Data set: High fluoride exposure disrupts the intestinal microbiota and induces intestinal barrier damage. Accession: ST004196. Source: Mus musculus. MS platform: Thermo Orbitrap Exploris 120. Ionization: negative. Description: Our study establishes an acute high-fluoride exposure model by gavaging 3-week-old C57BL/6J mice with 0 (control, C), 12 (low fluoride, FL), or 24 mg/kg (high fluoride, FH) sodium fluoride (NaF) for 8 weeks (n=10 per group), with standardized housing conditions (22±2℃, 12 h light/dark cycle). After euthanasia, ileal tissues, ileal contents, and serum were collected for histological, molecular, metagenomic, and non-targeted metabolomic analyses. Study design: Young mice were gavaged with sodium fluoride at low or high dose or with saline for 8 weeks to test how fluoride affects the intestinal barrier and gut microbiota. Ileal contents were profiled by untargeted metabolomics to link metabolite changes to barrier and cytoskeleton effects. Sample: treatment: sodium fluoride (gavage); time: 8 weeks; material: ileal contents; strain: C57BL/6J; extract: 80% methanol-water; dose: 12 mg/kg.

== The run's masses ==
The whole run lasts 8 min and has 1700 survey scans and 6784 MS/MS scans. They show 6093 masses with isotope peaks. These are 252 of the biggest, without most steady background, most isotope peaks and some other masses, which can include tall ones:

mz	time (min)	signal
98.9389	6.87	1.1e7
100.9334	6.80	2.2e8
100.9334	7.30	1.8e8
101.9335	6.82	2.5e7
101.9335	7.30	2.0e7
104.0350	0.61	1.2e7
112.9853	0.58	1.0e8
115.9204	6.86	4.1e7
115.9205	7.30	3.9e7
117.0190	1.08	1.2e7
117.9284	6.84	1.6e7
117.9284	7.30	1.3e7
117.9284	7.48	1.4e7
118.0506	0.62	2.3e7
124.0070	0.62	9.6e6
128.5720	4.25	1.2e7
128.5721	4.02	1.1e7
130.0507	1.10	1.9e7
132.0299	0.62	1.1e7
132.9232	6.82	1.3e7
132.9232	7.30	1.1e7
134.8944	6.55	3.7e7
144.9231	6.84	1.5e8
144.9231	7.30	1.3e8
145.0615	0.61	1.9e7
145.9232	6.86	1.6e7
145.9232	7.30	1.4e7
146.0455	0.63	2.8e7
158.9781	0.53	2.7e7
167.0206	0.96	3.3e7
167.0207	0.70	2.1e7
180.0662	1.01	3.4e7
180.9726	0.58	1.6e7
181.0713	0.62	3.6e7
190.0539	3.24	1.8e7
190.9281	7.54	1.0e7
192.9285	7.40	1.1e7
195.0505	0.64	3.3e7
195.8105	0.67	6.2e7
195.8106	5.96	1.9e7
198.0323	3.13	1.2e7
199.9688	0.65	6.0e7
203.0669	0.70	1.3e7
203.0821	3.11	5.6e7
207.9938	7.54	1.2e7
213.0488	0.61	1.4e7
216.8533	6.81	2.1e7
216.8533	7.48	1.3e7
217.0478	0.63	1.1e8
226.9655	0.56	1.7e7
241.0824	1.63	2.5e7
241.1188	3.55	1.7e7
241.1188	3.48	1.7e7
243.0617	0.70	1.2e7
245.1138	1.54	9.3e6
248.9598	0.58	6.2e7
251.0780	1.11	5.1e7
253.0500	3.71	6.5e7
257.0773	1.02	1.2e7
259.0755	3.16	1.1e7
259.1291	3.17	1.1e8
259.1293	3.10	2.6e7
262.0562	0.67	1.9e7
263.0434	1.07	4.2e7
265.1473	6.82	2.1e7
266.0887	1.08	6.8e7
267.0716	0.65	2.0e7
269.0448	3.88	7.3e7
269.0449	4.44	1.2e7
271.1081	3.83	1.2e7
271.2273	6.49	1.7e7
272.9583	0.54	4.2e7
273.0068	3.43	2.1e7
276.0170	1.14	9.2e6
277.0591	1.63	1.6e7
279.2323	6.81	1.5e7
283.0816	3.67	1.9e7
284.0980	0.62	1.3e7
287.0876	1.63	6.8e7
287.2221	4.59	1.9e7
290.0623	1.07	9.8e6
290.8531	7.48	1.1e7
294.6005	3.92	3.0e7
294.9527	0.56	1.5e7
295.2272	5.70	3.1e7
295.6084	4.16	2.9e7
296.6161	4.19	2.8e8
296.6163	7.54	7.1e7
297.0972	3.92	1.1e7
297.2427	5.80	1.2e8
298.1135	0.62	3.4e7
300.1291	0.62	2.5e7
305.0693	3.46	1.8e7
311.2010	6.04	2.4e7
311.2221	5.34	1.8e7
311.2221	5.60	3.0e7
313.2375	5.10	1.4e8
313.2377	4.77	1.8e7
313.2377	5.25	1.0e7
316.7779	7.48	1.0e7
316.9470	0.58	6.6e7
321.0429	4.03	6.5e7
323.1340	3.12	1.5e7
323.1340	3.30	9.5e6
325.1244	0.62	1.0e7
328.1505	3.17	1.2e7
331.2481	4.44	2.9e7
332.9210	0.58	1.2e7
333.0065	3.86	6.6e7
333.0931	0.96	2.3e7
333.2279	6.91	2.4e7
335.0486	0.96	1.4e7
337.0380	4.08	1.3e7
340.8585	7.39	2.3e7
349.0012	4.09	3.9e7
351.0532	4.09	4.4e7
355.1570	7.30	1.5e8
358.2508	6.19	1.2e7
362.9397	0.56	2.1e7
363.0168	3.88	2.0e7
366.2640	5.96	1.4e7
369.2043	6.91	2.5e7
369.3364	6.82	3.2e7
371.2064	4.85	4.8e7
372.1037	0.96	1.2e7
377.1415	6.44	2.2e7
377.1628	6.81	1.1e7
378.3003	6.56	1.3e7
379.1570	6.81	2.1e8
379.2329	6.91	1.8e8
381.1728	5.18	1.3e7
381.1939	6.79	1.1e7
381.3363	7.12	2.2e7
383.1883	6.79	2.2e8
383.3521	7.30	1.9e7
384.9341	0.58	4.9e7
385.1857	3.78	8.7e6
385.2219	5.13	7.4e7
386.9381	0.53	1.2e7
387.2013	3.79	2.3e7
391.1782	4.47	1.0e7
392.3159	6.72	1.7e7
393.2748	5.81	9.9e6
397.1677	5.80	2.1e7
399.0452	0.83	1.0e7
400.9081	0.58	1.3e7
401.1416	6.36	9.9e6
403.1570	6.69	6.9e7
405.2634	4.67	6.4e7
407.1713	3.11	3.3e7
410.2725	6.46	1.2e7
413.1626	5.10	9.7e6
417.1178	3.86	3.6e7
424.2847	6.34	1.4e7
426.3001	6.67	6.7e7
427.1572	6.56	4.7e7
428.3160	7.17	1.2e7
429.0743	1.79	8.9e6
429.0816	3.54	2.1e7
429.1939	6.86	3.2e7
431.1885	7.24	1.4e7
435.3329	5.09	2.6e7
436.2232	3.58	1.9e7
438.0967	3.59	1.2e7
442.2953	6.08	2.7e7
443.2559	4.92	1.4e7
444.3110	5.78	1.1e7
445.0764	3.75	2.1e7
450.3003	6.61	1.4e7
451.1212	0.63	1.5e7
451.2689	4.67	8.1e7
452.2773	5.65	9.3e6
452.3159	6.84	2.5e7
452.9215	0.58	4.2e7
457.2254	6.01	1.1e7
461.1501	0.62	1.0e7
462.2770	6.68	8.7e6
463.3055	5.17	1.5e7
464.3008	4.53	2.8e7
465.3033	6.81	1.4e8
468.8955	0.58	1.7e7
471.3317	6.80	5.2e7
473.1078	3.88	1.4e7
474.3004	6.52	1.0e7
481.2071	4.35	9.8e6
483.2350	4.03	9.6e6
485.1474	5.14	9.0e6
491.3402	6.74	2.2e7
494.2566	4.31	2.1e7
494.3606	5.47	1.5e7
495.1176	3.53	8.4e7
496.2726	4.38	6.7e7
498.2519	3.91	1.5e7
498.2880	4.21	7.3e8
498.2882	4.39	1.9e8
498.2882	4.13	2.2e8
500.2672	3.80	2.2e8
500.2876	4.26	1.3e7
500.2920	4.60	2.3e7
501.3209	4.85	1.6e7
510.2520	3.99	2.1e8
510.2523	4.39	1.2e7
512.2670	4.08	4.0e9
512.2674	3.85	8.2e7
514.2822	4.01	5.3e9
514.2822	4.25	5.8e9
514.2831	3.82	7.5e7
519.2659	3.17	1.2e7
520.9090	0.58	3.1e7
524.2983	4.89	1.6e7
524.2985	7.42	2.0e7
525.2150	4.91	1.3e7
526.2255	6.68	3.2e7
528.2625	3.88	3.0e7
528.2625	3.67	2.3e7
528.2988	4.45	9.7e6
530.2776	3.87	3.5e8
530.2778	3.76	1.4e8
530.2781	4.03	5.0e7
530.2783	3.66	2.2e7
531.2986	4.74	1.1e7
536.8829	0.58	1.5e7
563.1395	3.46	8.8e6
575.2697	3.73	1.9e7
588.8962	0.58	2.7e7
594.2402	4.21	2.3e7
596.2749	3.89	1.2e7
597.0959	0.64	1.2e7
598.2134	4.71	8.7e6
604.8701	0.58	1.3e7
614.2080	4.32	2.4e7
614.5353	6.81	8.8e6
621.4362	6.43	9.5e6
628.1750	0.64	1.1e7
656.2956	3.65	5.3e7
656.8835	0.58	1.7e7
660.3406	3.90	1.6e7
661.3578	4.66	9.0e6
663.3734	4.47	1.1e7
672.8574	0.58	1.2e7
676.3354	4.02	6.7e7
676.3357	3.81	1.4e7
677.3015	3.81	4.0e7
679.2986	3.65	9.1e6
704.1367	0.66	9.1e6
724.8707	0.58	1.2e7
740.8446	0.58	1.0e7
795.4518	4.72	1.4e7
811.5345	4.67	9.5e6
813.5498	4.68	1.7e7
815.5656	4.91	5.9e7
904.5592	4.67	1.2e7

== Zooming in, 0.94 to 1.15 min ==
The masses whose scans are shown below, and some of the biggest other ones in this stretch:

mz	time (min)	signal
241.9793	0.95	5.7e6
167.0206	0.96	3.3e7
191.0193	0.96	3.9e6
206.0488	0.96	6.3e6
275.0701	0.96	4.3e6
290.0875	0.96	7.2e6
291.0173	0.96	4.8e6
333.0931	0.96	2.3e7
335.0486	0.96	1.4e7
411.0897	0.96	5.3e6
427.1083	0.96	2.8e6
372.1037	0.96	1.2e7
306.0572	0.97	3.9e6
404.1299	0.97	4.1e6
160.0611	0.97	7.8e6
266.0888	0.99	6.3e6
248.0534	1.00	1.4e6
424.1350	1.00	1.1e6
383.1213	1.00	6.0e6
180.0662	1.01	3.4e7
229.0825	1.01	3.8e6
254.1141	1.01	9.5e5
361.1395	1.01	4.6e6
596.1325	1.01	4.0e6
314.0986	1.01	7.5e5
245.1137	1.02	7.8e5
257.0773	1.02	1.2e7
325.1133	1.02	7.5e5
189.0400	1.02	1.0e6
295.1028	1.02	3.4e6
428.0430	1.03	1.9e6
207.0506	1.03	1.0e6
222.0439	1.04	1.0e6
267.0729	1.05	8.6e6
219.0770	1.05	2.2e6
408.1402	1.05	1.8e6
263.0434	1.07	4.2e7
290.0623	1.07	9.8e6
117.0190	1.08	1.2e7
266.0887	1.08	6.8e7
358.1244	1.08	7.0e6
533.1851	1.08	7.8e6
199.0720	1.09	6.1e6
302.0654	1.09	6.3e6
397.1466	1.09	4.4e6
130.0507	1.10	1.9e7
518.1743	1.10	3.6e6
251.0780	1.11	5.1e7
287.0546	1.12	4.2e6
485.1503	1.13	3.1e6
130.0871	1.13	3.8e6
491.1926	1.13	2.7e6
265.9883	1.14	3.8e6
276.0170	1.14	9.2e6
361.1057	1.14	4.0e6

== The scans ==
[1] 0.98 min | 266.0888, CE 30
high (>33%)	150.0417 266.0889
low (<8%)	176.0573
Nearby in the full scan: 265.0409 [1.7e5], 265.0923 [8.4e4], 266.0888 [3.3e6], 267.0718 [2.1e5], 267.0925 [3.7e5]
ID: Likely 2'-Deoxyguanosine, N=c1nc(O)c2ncn(C3CC(O)C(CO)O3)c2[nH]1 (C10H13N5O4, [M-H]-). Class: Purine nucleosides.
Peak assignments:
m/z 150.0417 C5H4N5O- from *n1cnc2c(O)nc(=N)[nH]c21
m/z 176.0573 C7H6N5O- (loss of C3H6O3)
m/z 266.0889 C10H12N5O4- (precursor)
Ranked candidates for C10H13N5O4 [M-H]-:
0.81 2'-Deoxyguanosine, N=c1nc(O)c2ncn(C3CC(O)C(CO)O3)c2[nH]1
0.19 other

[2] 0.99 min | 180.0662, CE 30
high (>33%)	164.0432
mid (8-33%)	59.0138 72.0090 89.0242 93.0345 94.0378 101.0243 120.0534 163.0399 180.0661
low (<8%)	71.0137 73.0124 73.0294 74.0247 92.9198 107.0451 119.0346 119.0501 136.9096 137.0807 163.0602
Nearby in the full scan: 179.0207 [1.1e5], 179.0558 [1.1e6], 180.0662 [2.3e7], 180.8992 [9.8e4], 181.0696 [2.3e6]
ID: The ion is C9H10NO3-. Some main peaks are unassigned, so the spectrum may be mixed.

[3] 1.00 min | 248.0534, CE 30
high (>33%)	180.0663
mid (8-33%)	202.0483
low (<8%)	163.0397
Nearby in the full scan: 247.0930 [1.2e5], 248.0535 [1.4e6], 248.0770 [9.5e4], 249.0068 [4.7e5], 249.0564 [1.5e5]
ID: Comes out with scan 2, and together they fit one molecule, C9H11NO3, as [M-H]- there and [M-H+HCOONa]- here. So this ion is probably C10H11NNaO5-.
Peak assignments:
m/z 163.0397 C9H7O3- (loss of CH4NNaO2)
m/z 180.0663 C9H10NO3- (loss of CHNaO2)
m/z 202.0483 C9H9NNaO3- (loss of CH2O2)

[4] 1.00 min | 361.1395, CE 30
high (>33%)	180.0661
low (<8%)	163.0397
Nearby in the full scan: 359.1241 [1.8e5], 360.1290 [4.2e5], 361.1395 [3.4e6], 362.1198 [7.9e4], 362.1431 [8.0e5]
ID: Comes out with scan 2, and together they fit one molecule, C9H11NO3, as [M-H]- there and [2M-H]- here. The ion is then C18H21N2O6-.
Peak assignments:
m/z 163.0397 C9H7O3-
m/z 180.0661 C9H10NO3-

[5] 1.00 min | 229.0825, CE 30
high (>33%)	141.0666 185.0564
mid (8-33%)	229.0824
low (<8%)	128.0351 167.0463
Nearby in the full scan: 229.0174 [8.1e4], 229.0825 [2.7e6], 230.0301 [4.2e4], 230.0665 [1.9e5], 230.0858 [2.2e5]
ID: Likely CC(O)C(NC(=O)C1CCC(=O)N1)C(=O)O or a close isomer (C9H14N2O5, [M-H]-). Class: Carboxylic acids and derivatives.
Peak assignments:
m/z 128.0351 C5H6NO3-
m/z 141.0666 C6H9N2O2- (loss of C3H4O3)
m/z 167.0463 C7H7N2O3- (loss of C2H6O2)
m/z 185.0564 C7H9N2O4- (loss of C2H4O)
m/z 229.0824 C9H13N2O5- (precursor)

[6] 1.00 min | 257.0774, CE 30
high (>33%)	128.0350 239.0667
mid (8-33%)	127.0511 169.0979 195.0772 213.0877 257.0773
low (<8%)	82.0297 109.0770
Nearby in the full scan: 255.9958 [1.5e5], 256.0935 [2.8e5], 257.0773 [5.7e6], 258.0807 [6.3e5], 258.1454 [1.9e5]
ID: The ion is C10H13N2O6-. Class: Carboxylic acids and derivatives.
Peak assignments:
m/z 82.0297 C4H4NO-
m/z 109.0770 C6H9N2-
m/z 127.0511 C5H7N2O2-
m/z 128.0350 C5H6NO3-
m/z 169.0979 C8H13N2O2- (loss of C2O4)
m/z 195.0772 C9H11N2O3- (loss of CH2O3)
m/z 213.0877 C9H13N2O4- (loss of CO2)
m/z 239.0667 C10H11N2O5- (loss of H2O)
m/z 257.0773 C10H13N2O6- (precursor)

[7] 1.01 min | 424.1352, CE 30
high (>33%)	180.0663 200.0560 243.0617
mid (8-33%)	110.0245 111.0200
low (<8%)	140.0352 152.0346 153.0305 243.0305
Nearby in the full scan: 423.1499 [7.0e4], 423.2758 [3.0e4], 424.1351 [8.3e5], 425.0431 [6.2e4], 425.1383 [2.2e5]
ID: Formula C18H23N3O9 ([M-H]-), rings plus double bonds: 9. No structure assigned.
Peak assignments:
m/z 110.0245 C5H4NO2-
m/z 111.0200 C4H3N2O2-
m/z 140.0352 C6H6NO3-
m/z 152.0346 C7H6NO3-
m/z 153.0305 C6H5N2O3-
m/z 180.0663 C9H10NO3-
m/z 200.0560 C8H10NO5-
m/z 243.0617 C9H11N2O6-

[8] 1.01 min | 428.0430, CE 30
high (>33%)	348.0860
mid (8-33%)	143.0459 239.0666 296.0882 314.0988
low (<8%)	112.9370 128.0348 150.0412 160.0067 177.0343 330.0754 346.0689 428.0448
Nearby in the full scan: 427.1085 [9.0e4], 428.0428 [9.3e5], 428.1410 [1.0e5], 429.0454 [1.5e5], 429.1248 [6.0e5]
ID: Likely formula C12H19N3O10S2 ([M-H]-, ion C12H18N3O10S2-). Class: Carboxylic acids and derivatives.
Peak assignments:
m/z 128.0348 C5H6NO3-
m/z 143.0459 C5H7N2O3-
m/z 160.0067 C5H6NO3S-
m/z 239.0666 C10H11N2O5-
m/z 314.0988 C12H16N3O7-
m/z 330.0754 C12H16N3O6S- (loss of H2O4S)
m/z 348.0860 C12H18N3O7S- (loss of SO3)
m/z 428.0448 C12H18N3O10S2- (precursor)
Ranked candidates for C12H19N3O10S2 [M-H]-:
0.22 CC(=O)NC(CCC(=O)NC(CSS(=O)(=O)O)C(=O)NCC(=O)O)C(=O)O (in silico)
0.78 other

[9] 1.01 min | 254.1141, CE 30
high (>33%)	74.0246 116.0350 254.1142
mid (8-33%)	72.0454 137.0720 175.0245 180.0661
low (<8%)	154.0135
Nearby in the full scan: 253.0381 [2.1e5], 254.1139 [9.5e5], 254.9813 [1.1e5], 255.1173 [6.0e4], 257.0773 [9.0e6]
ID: Tentative composition C11H16N3O4-.
Peak assignments:
m/z 72.0454 C3H6NO-
m/z 74.0246 C2H4NO2-
m/z 116.0350 C4H6NO3-
m/z 137.0720 C7H9N2O-
m/z 154.0135 C6H4NO4-
m/z 180.0661 C9H10NO3- (loss of C2H6N2O)
m/z 254.1142 C11H16N3O4- (precursor)

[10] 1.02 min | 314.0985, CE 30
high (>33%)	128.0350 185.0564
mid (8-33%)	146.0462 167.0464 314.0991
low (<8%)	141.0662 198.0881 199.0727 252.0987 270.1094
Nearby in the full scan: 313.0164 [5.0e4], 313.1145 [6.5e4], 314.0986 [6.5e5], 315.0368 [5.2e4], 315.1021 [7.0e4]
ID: Appears at about the same time as scan 8, which has this ion among its fragments, so it may be a piece broken off in the ion source. Without that clue: The ion is C12H16N3O7-.
Peak assignments:
m/z 128.0350 C5H6NO3-
m/z 146.0462 C5H8NO4-
m/z 167.0464 C7H7N2O3-
m/z 185.0564 C7H9N2O4-
m/z 198.0881 C8H12N3O3-
m/z 199.0727 C8H11N2O4-
m/z 270.1094 C11H16N3O5- (loss of CO2)
m/z 314.0991 C12H16N3O7- (precursor)

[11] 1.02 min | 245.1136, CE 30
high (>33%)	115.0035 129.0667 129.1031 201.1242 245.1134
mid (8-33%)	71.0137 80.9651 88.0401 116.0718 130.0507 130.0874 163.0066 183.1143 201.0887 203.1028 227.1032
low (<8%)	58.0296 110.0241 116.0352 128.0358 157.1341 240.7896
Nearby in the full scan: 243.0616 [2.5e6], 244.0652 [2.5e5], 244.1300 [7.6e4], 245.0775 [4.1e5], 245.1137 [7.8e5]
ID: Likely formula C10H18N2O5 ([M-H]-, ion C10H17N2O5-). Class: Carboxylic acids and derivatives.
Peak assignments:
m/z 58.0296 C2H4NO-
m/z 71.0137 C3H3O2-
m/z 88.0401 C3H6NO2-
m/z 110.0241 C5H4NO2-
m/z 115.0035 C4H3O4-
m/z 116.0352 C4H6NO3-
m/z 116.0718 C5H10NO2-
m/z 128.0358 C5H6NO3-
m/z 129.0667 C5H9N2O2-
m/z 129.1031 C6H13N2O-
m/z 130.0507 C5H8NO3-
m/z 130.0874 C6H12NO2-
m/z 157.1341 C8H17N2O- (loss of C2O4)
m/z 183.1143 C9H15N2O2- (loss of CH2O3)
m/z 201.1242 C9H17N2O3- (loss of CO2)
m/z 203.1028 C8H15N2O4- (loss of C2H2O)
m/z 227.1032 C10H15N2O4- (loss of H2O)
m/z 245.1134 C10H17N2O5- (precursor)
Ranked candidates for C10H18N2O5 [M-H]-:
0.25 Ile-Asp, CCC(C)C(N)C(=O)NC(CC(=O)O)C(=O)O
0.19 Leu-Asp, CC(C)CC(N)C(=O)NC(CC(=O)O)C(=O)O
0.56 other

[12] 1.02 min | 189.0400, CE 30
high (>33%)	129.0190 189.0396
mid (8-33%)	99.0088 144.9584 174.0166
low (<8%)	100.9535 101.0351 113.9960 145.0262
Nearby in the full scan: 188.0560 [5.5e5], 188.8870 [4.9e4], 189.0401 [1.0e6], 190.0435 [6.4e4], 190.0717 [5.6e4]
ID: The ion is C7H9O6-.
Peak assignments:
m/z 99.0088 C4H3O3- (loss of C3H6O3)
m/z 129.0190 C5H5O4- (loss of C2H4O2)
m/z 174.0166 C6H6O6-•
m/z 189.0396 C7H9O6- (precursor)

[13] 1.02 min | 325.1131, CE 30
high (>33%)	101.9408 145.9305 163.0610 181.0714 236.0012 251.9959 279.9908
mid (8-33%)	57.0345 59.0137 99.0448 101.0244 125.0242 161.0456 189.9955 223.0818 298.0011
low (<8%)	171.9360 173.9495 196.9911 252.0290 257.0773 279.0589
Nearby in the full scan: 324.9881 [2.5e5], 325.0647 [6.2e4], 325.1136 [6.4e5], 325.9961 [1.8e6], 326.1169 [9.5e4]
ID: Likely formula C12H22O10 ([M-H]-, ion C12H21O10-). Some main peaks are unassigned, so the spectrum may be mixed.

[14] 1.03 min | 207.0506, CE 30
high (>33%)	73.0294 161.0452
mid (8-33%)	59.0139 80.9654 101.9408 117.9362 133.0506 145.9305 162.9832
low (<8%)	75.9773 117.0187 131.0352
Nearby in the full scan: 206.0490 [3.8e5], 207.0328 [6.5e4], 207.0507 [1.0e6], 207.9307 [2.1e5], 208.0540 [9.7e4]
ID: The ion is C7H11O7-.
Peak assignments:
m/z 59.0139 C2H3O2-
m/z 73.0294 C3H5O2-
m/z 117.0187 C4H5O4- (loss of C3H6O3)
m/z 131.0352 C5H7O4- (loss of C2H4O3)
m/z 133.0506 C5H9O4- (loss of C2H2O3)
m/z 161.0452 C6H9O5- (loss of CH2O2)

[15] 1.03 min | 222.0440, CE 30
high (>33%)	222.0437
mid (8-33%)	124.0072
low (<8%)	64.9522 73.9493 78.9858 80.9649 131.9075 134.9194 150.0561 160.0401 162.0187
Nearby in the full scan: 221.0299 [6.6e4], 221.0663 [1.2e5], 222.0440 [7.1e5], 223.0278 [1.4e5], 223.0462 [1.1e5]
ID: Reads as calcium adduct ion (CaC9H12NO3-).

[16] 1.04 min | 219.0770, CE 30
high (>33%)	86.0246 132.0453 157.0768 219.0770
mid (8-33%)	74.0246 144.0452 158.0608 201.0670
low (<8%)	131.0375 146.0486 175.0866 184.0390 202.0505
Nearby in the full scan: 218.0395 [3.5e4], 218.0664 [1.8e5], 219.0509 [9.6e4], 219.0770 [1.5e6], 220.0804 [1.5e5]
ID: The ion is C11H11N2O3-. Class: Indoles and derivatives.
Peak assignments:
m/z 74.0246 C2H4NO2-
m/z 86.0246 C3H4NO2-
m/z 132.0453 C8H6NO- (loss of C3H5NO2)
m/z 144.0452 C9H6NO- (loss of C2H5NO2)
m/z 157.0768 C10H9N2- (loss of CH2O3)
m/z 158.0608 C10H8NO- (loss of CH3NO2)
m/z 175.0866 C10H11N2O- (loss of CO2)
m/z 201.0670 C11H9N2O2- (loss of H2O)
m/z 219.0770 C11H11N2O3- (precursor)

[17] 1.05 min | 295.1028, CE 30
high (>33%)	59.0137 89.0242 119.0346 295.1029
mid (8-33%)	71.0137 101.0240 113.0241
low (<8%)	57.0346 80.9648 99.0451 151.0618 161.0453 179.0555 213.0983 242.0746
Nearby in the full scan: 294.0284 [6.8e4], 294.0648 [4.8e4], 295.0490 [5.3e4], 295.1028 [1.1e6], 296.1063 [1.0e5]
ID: The ion is C11H19O9-.
Peak assignments:
m/z 57.0346 C3H5O-
m/z 59.0137 C2H3O2-
m/z 71.0137 C3H3O2-
m/z 89.0242 C3H5O3-
m/z 99.0451 C5H7O2-
m/z 101.0240 C4H5O3-
m/z 113.0241 C5H5O3-
m/z 119.0346 C4H7O4-
m/z 151.0618 C5H11O5-
m/z 161.0453 C6H9O5-
m/z 179.0555 C6H11O6-
m/z 213.0983 C7H17O7- (loss of C4H2O2)
m/z 295.1029 C11H19O9- (precursor)

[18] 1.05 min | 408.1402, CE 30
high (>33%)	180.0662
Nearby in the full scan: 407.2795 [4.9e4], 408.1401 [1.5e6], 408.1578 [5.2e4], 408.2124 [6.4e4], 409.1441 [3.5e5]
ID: Tentative composition C18H22N3O8-.
Peak assignments:
m/z 180.0662 C9H10NO3-

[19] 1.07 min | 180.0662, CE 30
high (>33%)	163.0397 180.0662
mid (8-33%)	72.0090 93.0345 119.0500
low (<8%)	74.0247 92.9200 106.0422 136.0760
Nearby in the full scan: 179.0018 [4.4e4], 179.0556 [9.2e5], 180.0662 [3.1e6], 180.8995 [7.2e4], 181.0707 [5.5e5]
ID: [M-H]-, C9H11NO3, NC(Cc1ccc(O)cc1)C(=O)O, Tyrosine [level 2]. Compound class: Organic acids and derivatives / Carboxylic acids and derivatives.
Peak assignments:
m/z 72.0090 C2H2NO2-
m/z 74.0247 C2H4NO2- glycinate
m/z 93.0345 C6H5O- from *c1ccc(O)cc1
m/z 119.0500 C8H7O- (loss of CH3NO2)
m/z 136.0760 C8H10NO- (loss of CO2)
m/z 163.0397 C9H7O3- (loss of NH3)
m/z 180.0662 C9H10NO3- (precursor)

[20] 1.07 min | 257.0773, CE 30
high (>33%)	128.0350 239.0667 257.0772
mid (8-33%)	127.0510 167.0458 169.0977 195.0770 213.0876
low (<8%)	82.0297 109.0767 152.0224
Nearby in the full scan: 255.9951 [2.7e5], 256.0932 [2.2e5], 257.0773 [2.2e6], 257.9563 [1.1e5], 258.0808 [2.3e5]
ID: The ion is C10H13N2O6-. Class: Carboxylic acids and derivatives.
Peak assignments:
m/z 82.0297 C4H4NO-
m/z 109.0767 C6H9N2-
m/z 127.0510 C5H7N2O2-
m/z 128.0350 C5H6NO3-
m/z 167.0458 C7H7N2O3- (loss of C3H6O3)
m/z 169.0977 C8H13N2O2- (loss of C2O4)
m/z 195.0770 C9H11N2O3- (loss of CH2O3)
m/z 213.0876 C9H13N2O4- (loss of CO2)
m/z 239.0667 C10H11N2O5- (loss of H2O)
m/z 257.0772 C10H13N2O6- (precursor)

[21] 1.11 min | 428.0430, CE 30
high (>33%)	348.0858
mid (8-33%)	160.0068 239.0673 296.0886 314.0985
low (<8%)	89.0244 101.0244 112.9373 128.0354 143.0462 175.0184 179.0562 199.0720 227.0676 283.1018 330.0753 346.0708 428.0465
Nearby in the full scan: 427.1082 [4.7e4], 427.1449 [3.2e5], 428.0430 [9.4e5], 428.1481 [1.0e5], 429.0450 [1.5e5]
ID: Likely formula C12H19N3O10S2 ([M-H]-, ion C12H18N3O10S2-). Class: Carboxylic acids and derivatives.
Peak assignments:
m/z 89.0244 C3H5O3-
m/z 101.0244 C4H5O3-
m/z 112.9373 HO3S2-
m/z 128.0354 C5H6NO3-
m/z 143.0462 C5H7N2O3-
m/z 160.0068 C5H6NO3S-
m/z 175.0184 C5H7N2O3S-
m/z 199.0720 C8H11N2O4-
m/z 314.0985 C12H16N3O7-
m/z 330.0753 C12H16N3O6S- (loss of H2O4S)
m/z 346.0708 C12H16N3O7S- (loss of H2O3S)
m/z 348.0858 C12H18N3O7S- (loss of SO3)
m/z 428.0465 C12H18N3O10S2- (precursor)
Ranked candidates for C12H19N3O10S2 [M-H]-:
0.22 CC(=O)NC(CCC(=O)NC(CSS(=O)(=O)O)C(=O)NCC(=O)O)C(=O)O (in silico)
0.78 other

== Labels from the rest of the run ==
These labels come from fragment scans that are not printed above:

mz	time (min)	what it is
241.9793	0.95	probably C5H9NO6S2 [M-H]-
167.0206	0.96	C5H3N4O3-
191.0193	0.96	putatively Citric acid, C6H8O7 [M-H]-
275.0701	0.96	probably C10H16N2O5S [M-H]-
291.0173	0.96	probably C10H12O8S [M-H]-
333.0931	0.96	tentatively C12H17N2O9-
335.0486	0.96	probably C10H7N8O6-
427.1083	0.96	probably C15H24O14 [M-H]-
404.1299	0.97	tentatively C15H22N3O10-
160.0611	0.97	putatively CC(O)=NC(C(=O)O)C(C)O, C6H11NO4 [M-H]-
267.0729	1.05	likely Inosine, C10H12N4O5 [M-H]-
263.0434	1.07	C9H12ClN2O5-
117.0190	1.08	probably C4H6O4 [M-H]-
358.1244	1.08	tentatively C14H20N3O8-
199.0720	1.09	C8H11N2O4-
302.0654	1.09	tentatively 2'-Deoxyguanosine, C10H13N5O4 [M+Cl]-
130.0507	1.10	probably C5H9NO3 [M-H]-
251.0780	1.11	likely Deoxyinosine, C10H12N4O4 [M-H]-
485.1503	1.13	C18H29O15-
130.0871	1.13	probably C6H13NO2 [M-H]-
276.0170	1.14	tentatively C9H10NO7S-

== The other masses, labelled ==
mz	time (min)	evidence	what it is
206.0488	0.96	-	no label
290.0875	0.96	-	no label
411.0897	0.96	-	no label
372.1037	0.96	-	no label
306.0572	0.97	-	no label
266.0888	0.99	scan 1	likely 2'-Deoxyguanosine, C10H13N5O4 [M-H]-
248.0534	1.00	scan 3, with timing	probably [M-H+HCOONa]- of the molecule that gives 180.0662 (putatively Tyrosine)
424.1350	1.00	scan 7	probably C18H23N3O9 [M-H]-
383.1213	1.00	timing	probably [2M+Na-2H]- of the molecule that gives 180.0662 (putatively Tyrosine)
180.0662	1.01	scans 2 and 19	putatively Tyrosine, C9H11NO3 [M-H]-
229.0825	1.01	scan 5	likely CC(O)C(NC(=O)C1CCC(=O)N1)C(=O)O or an isomer, C9H14N2O5 [M-H]-
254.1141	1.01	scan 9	tentatively C11H16N3O4-
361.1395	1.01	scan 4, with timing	probably [2M-H]- of the molecule that gives 180.0662 (putatively Tyrosine)
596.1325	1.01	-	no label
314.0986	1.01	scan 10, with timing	C12H16N3O7-, probably an in-source fragment of the molecule that gives 428.0430 (C12H19N3O10S2)
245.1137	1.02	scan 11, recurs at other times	probably C10H18N2O5 [M-H]- (perhaps background, or a peak's tail)
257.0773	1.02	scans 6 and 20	C10H13N2O6-
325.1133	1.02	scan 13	probably C12H22O10 [M-H]- (the spectrum may be mixed)
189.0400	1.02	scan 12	C7H9O6-
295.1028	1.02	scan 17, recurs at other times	C11H19O9- (perhaps background, or a peak's tail)
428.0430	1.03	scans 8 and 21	probably C12H19N3O10S2 [M-H]-
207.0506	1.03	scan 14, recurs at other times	C7H11O7- (perhaps background, or a peak's tail)
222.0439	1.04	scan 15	probably a calcium adduct ion
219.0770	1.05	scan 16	C11H11N2O3-
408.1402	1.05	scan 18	tentatively C18H22N3O8-
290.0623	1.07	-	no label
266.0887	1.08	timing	probably [M-H]- of the molecule that gives 302.0654 (tentatively 2'-Deoxyguanosine)
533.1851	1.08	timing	probably [2M-H]- of the molecule that gives 302.0654 (tentatively 2'-Deoxyguanosine)
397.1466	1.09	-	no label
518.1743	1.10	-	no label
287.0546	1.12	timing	probably [M+Cl]- of the molecule that gives 251.0780 (likely Deoxyinosine)
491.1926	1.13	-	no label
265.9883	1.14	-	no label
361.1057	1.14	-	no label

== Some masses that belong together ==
- At 1.01 min, 4 masses probably come from one molecule, putatively Tyrosine (C9H11NO3): 180.0662 [M-H]-, 248.0534 [M-H+HCOONa]-, 361.1395 [2M-H]- and 383.1213 [2M+Na-2H]-.
- At 1.03 min, 2 masses probably come from one molecule, C12H19N3O10S2: 428.0430 [M-H]- and 314.0986 fragment.
- At 1.09 min, 3 masses probably come from one molecule, tentatively 2'-Deoxyguanosine (C10H13N5O4): 302.0654 [M+Cl]-, 266.0887 [M-H]- and 533.1851 [2M-H]-.
- At 1.11 min, 2 masses probably come from one molecule, likely Deoxyinosine (C10H12N4O4): 251.0780 [M-H]- and 287.0546 [M+Cl]-.